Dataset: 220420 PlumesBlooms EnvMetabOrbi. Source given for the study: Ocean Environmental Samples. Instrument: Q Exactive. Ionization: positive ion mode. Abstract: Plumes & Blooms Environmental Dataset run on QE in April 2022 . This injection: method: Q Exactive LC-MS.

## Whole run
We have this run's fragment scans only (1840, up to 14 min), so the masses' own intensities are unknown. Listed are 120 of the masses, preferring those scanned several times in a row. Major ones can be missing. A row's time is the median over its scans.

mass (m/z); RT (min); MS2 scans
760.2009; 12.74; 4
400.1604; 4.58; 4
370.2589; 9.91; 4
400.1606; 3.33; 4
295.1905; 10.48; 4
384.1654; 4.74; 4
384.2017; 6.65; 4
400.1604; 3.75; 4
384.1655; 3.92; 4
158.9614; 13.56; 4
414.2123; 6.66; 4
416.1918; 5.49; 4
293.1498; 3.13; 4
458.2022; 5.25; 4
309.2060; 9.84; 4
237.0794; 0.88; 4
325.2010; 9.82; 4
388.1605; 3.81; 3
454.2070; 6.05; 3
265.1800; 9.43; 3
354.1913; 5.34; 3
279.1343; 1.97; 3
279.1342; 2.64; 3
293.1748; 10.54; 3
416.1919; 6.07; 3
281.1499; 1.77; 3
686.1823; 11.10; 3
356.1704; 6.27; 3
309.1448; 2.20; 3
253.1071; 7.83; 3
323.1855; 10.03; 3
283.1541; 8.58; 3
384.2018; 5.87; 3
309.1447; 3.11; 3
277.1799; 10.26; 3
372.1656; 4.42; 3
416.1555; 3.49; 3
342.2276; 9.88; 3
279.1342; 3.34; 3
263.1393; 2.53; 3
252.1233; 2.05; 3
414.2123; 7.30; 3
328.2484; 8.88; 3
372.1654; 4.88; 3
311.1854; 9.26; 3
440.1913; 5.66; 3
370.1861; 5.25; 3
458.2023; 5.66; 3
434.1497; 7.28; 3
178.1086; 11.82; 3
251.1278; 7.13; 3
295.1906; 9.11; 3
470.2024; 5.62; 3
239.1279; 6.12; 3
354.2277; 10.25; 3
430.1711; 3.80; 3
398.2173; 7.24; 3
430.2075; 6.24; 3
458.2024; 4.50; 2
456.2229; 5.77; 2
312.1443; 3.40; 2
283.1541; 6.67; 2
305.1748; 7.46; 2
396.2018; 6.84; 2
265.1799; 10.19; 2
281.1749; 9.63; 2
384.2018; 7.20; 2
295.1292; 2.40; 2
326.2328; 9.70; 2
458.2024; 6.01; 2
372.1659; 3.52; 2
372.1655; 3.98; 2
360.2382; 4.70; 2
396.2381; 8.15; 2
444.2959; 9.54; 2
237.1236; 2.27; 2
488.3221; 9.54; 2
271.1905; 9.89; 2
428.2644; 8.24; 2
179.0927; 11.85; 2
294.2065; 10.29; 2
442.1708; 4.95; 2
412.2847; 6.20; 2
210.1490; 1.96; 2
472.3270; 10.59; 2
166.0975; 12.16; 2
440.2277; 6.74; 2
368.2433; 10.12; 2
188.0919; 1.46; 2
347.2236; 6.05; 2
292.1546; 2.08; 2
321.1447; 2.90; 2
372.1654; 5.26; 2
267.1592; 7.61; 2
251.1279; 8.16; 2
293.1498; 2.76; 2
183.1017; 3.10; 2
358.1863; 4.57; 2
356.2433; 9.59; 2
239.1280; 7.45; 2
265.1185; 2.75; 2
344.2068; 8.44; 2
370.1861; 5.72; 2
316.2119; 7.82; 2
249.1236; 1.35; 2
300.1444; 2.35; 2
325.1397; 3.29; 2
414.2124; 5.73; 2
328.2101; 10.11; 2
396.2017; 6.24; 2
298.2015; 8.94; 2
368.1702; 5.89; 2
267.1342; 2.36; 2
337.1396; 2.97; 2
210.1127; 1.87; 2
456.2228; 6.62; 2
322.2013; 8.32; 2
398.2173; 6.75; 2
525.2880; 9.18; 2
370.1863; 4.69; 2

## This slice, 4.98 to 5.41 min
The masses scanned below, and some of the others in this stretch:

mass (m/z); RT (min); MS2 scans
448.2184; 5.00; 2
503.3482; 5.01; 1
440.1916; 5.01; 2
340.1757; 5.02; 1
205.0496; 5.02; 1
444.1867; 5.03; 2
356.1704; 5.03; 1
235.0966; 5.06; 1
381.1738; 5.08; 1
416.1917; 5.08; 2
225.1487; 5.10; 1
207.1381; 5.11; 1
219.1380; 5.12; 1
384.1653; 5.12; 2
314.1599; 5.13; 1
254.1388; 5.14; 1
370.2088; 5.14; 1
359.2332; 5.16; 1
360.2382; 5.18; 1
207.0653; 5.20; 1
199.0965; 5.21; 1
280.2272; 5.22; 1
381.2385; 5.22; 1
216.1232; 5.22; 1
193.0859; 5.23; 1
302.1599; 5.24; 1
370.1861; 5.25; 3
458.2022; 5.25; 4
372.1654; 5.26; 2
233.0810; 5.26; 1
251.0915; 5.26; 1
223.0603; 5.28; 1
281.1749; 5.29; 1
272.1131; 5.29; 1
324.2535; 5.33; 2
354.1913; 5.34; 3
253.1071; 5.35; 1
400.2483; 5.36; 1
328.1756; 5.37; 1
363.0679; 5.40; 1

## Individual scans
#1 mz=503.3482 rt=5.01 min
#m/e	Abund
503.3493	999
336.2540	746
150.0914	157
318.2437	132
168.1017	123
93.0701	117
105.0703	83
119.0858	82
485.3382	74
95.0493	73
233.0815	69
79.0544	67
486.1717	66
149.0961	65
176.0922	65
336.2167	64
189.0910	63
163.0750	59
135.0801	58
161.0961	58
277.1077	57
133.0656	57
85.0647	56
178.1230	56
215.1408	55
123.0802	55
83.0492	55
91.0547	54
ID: Best ion formula, uncertain: C29H47N2O5+. Estimated probability 0.63.
Fragment ions: 79.0544 = C6H7+ | 83.0492 = C5H7O+ | 85.0647 = C5H9O+ | 91.0547 = C7H7+ | 93.0701 = C7H9+ | 95.0493 = C6H7O+ | 105.0703 = C8H9+ | 119.0858 = C9H11+ | 123.0802 = C8H11O+ | 133.0656 = C9H9O+ | 135.0801 = C9H11O+ | 149.0961 = C10H13O+ | 150.0914 = C9H12NO+ | 161.0961 = C11H13O+ | 163.0750 = C10H11O2+ | 168.1017 = C9H14NO2+ | 176.0922 = C7H14NO4+ | 178.1230 = C11H16NO+ | 189.0910 = C12H13O2+ | 233.0815 = C13H13O4+ | 277.1077 = C15H17O5+ | 318.2437 = C20H32NO2+ | 336.2167 = C19H30NO4+ | 336.2540 = C20H34NO3+ | 485.3382 = C29H45N2O4+ loss of H2O | 503.3493 = precursor

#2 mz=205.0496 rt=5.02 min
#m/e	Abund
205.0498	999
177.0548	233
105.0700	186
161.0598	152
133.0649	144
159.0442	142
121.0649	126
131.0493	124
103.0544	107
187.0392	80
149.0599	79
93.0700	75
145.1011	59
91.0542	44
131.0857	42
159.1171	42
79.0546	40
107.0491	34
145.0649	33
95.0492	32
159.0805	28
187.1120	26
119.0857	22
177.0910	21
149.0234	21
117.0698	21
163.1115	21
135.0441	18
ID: The ion is C11H9O4+. Estimated probability 0.99.
Fragment ions: 91.0542 = C7H7+ | 103.0544 = C8H7+ | 105.0700 = C8H9+ loss of C3O4 | 107.0491 = C7H7O+ loss of C4H2O3 | 117.0698 = C9H9+ loss of C2O4 | 121.0649 = C8H9O+ loss of C3O3 | 131.0493 = C9H7O+ loss of C2H2O3 | 133.0649 = C9H9O+ loss of C2O3 | 135.0441 = C8H7O2+ loss of C3H2O2 | 149.0234 = C8H5O3+ loss of C3H4O | 149.0599 = C9H9O2+ loss of C2O2 | 159.0442 = C10H7O2+ loss of CH2O2 | 161.0598 = C10H9O2+ loss of CO2 | 177.0548 = C10H9O3+ loss of CO | 187.0392 = C11H7O3+ loss of H2O | 205.0498 = precursor

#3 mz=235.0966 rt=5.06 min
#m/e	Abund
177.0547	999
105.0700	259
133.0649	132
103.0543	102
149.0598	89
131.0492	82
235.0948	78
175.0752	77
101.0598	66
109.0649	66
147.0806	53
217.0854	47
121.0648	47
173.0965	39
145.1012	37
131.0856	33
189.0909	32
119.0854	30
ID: The ion is C13H15O4+. Estimated probability 1.00.
Fragment ions: 101.0598 = C5H9O2+ | 103.0543 = C8H7+ | 105.0700 = C8H9+ | 109.0649 = C7H9O+ | 121.0648 = C8H9O+ | 131.0492 = C9H7O+ | 133.0649 = C9H9O+ | 147.0806 = C10H11O+ loss of C3H4O3 | 149.0598 = C9H9O2+ loss of C4H6O2 | 175.0752 = C11H11O2+ loss of C2H4O2 | 177.0547 = C10H9O3+ loss of C3H6O | 217.0854 = C13H13O3+ loss of H2O | 235.0948 = precursor

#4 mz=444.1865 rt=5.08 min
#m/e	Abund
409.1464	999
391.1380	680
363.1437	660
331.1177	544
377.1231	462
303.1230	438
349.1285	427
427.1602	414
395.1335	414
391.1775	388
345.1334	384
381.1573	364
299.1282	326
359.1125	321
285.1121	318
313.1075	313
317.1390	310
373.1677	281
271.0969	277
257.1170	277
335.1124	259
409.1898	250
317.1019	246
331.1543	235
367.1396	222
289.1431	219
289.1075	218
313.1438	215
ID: The ion is C20H30NO10+. Estimated probability 1.00.
Fragment ions: 285.1121 = C17H17O4+ | 289.1431 = C17H21O4+ | 299.1282 = C18H19O4+ | 303.1230 = C17H19O5+ | 313.1075 = C18H17O5+ | 313.1438 = C19H21O4+ | 317.1019 = C17H17O6+ | 317.1390 = C18H21O5+ | 331.1177 = C18H19O6+ | 331.1543 = C19H23O5+ | 335.1124 = C17H19O7+ | 345.1334 = C19H21O6+ | 349.1285 = C18H21O7+ | 359.1125 = C19H19O7+ | 363.1437 = C19H23O7+ | 367.1396 = C18H23O8+ loss of C2H7NO2 | 377.1231 = C19H21O8+ | 391.1380 = C20H23O8+ loss of 2 H2O + NH3 | 395.1335 = C19H23O9+ | 427.1602 = C20H27O10+ loss of NH3

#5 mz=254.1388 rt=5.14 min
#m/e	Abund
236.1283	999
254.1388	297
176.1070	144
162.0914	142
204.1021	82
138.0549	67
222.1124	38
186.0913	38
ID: Likely formula C13H19NO4 ([M+H]+, ion C13H20NO4+). Estimated probability 0.98.
Fragment ions: 138.0549 = C7H8NO2+ | 162.0914 = C10H12NO+ loss of C3H8O3 | 176.1070 = C11H14NO+ loss of C2H6O3 | 204.1021 = C12H14NO2+ | 236.1283 = C13H18NO3+ loss of H2O | 254.1388 = precursor

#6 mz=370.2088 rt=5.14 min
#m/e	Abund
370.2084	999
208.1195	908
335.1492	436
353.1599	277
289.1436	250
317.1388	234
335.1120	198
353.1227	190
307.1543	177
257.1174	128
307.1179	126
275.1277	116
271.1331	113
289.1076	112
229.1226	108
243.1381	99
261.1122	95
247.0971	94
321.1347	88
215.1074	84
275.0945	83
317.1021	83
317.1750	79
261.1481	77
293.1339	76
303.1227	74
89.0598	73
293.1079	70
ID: By mass alone: 89.0598 C4H9O2+.

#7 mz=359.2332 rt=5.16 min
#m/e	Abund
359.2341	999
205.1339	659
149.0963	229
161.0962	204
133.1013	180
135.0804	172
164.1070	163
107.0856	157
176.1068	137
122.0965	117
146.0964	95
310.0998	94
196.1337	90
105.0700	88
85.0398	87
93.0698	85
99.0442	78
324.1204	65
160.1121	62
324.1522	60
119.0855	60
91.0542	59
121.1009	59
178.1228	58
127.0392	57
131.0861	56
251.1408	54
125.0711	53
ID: Likely formula C21H30N2O3 ([M+H]+, ion C21H31N2O3+). Estimated probability 0.80.
Fragment ions: 85.0398 = C3H5N2O+ | 91.0542 = C7H7+ | 93.0698 = C7H9+ | 99.0442 = C5H7O2+ | 105.0700 = C8H9+ | 107.0856 = C8H11+ | 119.0855 = C9H11+ | 121.1009 = C9H13+ | 122.0965 = C8H12N+ | 125.0711 = C6H9N2O+ | 127.0392 = C6H7O3+ | 131.0861 = C10H11+ | 133.1013 = C10H13+ | 135.0804 = C9H11O+ | 146.0964 = C10H12N+ | 149.0963 = C10H13O+ | 160.1121 = C11H14N+ | 161.0962 = C11H13O+ | 164.1070 = C10H14NO+ | 176.1068 = C11H14NO+ | 178.1228 = C11H16NO+ | 196.1337 = C11H18NO2+ | 205.1339 = C12H17N2O+ | 359.2341 = precursor

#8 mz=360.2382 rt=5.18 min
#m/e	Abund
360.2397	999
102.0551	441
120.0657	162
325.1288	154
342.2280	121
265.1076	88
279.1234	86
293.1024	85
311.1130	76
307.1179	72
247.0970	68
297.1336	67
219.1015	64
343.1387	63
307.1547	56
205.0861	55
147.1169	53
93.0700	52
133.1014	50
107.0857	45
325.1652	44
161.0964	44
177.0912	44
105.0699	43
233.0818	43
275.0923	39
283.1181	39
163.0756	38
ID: Likely formula C18H33NO6 ([M+H]+, ion C18H34NO6+).

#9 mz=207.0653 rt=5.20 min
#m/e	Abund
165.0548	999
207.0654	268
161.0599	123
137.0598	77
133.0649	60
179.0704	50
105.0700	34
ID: The ion is C11H11O4+. Estimated probability 1.00.
Fragment ions: 133.0649 = C9H9O+ loss of C2H2O3 | 137.0598 = C8H9O2+ loss of C3H2O2 | 161.0599 = C10H9O2+ loss of CH2O2 | 165.0548 = C9H9O3+ loss of C2H2O | 179.0704 = C10H11O3+ loss of CO | 207.0654 = precursor

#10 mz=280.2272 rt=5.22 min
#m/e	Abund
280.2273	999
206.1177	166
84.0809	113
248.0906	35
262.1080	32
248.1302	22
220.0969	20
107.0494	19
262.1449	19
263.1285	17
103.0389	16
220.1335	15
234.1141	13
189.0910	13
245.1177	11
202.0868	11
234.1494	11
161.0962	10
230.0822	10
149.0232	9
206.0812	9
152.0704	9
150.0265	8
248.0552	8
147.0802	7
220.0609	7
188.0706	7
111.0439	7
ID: By mass alone: 152.0704 C8H10NO2+, 107.0494 C7H7O+, 84.0809 C5H10N+. Commonly read as 84.0809 (lysine or pipecolate immonium), though other structures fit.

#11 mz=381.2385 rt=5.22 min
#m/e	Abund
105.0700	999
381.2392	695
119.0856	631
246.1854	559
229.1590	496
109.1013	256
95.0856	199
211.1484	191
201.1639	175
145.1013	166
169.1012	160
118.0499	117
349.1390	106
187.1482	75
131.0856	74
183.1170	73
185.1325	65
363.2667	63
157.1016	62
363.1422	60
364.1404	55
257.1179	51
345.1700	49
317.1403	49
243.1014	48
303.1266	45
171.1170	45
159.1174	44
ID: Ranked ion formulas (unconfirmed): C20H33N2O5+ 0.52. If right, neutral C20H32N2O5, [M+H]+. Assuming C20H33N2O5+: peaks explained: 246.1854 C16H24NO+, 229.1590 C16H21O+, 201.1639 C15H21+, 187.1482 C14H19+, 185.1325 C14H17+, 183.1170 C14H15+, 171.1170 C13H15+, 169.1012 C13H13+, 159.1174 C12H15+, 157.1016 C12H13+, 145.1013 C11H13+, 131.0856 C10H11+, 119.0856 C9H11+, 118.0499 C4H8NO3+, 109.1013 C8H13+, 105.0700 C8H9+, 95.0856 C7H11+.

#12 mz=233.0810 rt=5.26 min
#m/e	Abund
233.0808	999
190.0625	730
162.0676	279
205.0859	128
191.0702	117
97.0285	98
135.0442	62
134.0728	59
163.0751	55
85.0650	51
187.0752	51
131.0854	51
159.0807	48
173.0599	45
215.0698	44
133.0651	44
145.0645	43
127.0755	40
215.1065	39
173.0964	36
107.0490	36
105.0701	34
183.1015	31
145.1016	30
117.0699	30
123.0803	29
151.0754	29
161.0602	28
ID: The ion is C13H13O4+. Estimated probability 1.00.
Fragment ions: 85.0650 = C5H9O+ | 97.0285 = C5H5O2+ | 105.0701 = C8H9+ | 107.0490 = C7H7O+ | 117.0699 = C9H9+ | 131.0854 = C10H11+ | 133.0651 = C9H9O+ | 135.0442 = C8H7O2+ loss of C5H6O2 | 145.0645 = C10H9O+ loss of C3H4O3 | 145.1016 = C11H13+ loss of C2O4 | 151.0754 = C9H11O2+ loss of C4H2O2 | 159.0807 = C11H11O+ loss of C2H2O3 | 162.0676 = C10H10O2+• | 163.0751 = C10H11O2+ loss of C3H2O2 | 173.0599 = C11H9O2+ loss of C2H4O2 | 187.0752 = C12H11O2+ loss of CH2O2 | 190.0625 = C11H10O3+• | 191.0702 = C11H11O3+ loss of C2H2O | 205.0859 = C12H13O3+ loss of CO | 215.0698 = C13H11O3+ loss of H2O | 233.0808 = precursor

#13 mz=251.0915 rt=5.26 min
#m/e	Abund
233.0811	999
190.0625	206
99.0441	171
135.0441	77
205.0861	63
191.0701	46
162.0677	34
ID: Citrinin, CC1=C2C(=COC(C)C2C)C(=O)C(C(=O)O)=C1O; C13H14O5, [M+H]+. No standard was run. Estimated probability 0.96. Likely class: Benzopyrans.
Structure candidates for C13H14O5 [M+H]+, most likely first: Citrinin, CC1=C2C(=COC(C)C2C)C(=O)C(C(=O)O)=C1O: 96% | none of these: 4%
Fragment ions: 99.0441 = C5H7O2+ | 135.0441 = C8H7O2+ | 190.0625 = C11H10O3+• | 191.0701 = C11H11O3+ loss of C2H4O2 | 205.0861 = C12H13O3+ loss of CH2O2 | 233.0811 = C13H13O4+ loss of H2O

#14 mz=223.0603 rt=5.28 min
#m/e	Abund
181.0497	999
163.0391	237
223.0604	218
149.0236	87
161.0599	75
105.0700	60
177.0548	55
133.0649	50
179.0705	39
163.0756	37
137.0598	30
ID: The ion is C11H11O5+. Estimated probability 1.00.
Fragment ions: 105.0700 = C8H9+ | 133.0649 = C9H9O+ loss of C2H2O4 | 149.0236 = C8H5O3+ loss of C3H6O2 | 161.0599 = C10H9O2+ loss of CH2O3 | 163.0391 = C9H7O3+ loss of C2H4O2 | 177.0548 = C10H9O3+ loss of CH2O2 | 181.0497 = C9H9O4+ loss of C2H2O | 223.0604 = precursor

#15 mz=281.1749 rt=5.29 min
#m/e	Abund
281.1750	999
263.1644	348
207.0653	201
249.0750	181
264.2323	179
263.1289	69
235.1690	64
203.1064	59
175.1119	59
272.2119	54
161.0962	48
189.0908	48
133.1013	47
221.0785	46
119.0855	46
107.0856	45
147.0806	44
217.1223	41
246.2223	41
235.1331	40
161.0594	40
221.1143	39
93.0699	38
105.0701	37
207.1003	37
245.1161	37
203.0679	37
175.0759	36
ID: The ion is C16H25O4+.

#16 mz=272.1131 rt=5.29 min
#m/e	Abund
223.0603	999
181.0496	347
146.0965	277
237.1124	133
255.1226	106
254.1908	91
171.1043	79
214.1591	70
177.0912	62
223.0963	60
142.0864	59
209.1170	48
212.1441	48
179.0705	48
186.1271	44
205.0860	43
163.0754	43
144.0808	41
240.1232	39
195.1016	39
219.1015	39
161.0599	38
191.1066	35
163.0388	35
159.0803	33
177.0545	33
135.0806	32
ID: Best ion formula, uncertain: C12H18NO6+. This spectrum alone may not be enough to confirm it. Estimated probability 0.54.
Fragment ions: 142.0864 = C7H12NO2+ | 144.0808 = C10H10N+ | 146.0965 = C10H12N+ | 163.0754 = C10H11O2+ | 177.0912 = C11H13O2+ loss of CH5NO4 | 179.0705 = C10H11O3+ loss of C2H7NO3 | 181.0496 = C9H9O4+ loss of C3H9NO2 | 223.0603 = C11H11O5+

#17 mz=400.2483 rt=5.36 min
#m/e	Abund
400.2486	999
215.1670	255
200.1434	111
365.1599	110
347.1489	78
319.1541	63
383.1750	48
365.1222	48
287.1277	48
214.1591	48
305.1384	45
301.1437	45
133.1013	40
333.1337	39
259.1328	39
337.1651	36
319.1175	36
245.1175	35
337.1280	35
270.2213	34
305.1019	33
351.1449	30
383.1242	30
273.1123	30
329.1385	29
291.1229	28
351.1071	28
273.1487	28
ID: Best ion formula, uncertain: C24H34NO4+.

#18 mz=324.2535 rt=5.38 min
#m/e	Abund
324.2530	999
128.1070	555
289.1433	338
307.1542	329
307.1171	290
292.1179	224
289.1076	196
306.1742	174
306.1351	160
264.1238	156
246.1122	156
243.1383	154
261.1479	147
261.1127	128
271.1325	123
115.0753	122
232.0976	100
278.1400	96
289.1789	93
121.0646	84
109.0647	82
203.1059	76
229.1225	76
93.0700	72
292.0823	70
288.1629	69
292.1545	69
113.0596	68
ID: Best ion formula, uncertain: C19H34NO3+. Some main peaks are unassigned, so the spectrum may be mixed.

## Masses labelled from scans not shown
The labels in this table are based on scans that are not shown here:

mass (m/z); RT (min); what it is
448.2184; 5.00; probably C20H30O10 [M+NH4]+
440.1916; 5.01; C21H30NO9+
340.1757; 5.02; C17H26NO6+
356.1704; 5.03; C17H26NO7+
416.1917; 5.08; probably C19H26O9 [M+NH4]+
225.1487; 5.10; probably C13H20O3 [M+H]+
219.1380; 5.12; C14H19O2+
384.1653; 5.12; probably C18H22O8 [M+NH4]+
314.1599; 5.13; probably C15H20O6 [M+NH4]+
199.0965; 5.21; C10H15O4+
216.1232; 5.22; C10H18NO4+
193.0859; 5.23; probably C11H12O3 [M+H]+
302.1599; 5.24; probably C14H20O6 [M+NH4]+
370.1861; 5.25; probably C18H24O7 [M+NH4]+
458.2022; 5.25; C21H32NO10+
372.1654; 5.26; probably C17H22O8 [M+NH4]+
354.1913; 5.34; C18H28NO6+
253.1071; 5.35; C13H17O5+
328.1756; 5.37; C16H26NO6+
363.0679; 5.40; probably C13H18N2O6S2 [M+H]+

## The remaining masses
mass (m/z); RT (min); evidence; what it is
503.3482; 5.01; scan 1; tentatively C29H47N2O5+
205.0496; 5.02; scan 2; C11H9O4+
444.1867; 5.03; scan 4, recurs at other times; C20H30NO10+ (perhaps background, or a peak's tail)
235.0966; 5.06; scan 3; C13H15O4+
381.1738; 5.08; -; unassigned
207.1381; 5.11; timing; probably [M+H-H2O]+ of the molecule that gives 225.1487 (C13H20O3)
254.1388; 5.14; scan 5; probably C13H19NO4 [M+H]+
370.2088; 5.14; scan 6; unassigned
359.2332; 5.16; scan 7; probably C21H30N2O3 [M+H]+
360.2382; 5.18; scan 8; probably C18H33NO6 [M+H]+
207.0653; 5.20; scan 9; C11H11O4+
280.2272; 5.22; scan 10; unassigned
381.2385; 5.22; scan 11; unassigned
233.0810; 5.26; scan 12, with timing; probably [M+H-H2O]+ of the molecule that gives 251.0915 (Citrinin)
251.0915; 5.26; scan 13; Citrinin, C13H14O5 [M+H]+
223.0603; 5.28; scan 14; C11H11O5+
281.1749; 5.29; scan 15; probably C16H25O4+
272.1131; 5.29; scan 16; tentatively C12H18NO6+
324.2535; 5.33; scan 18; tentatively C19H34NO3+ (the spectrum may be mixed)
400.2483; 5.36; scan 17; tentatively C24H34NO4+

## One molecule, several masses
- At 5.10 min, 2 masses probably come from one molecule, C13H20O3: 225.1487 [M+H]+ and 207.1381 [M+H-H2O]+.
- At 5.26 min, 2 masses probably come from one molecule, Citrinin (C13H14O5): 251.0915 [M+H]+ and 233.0810 [M+H-H2O]+.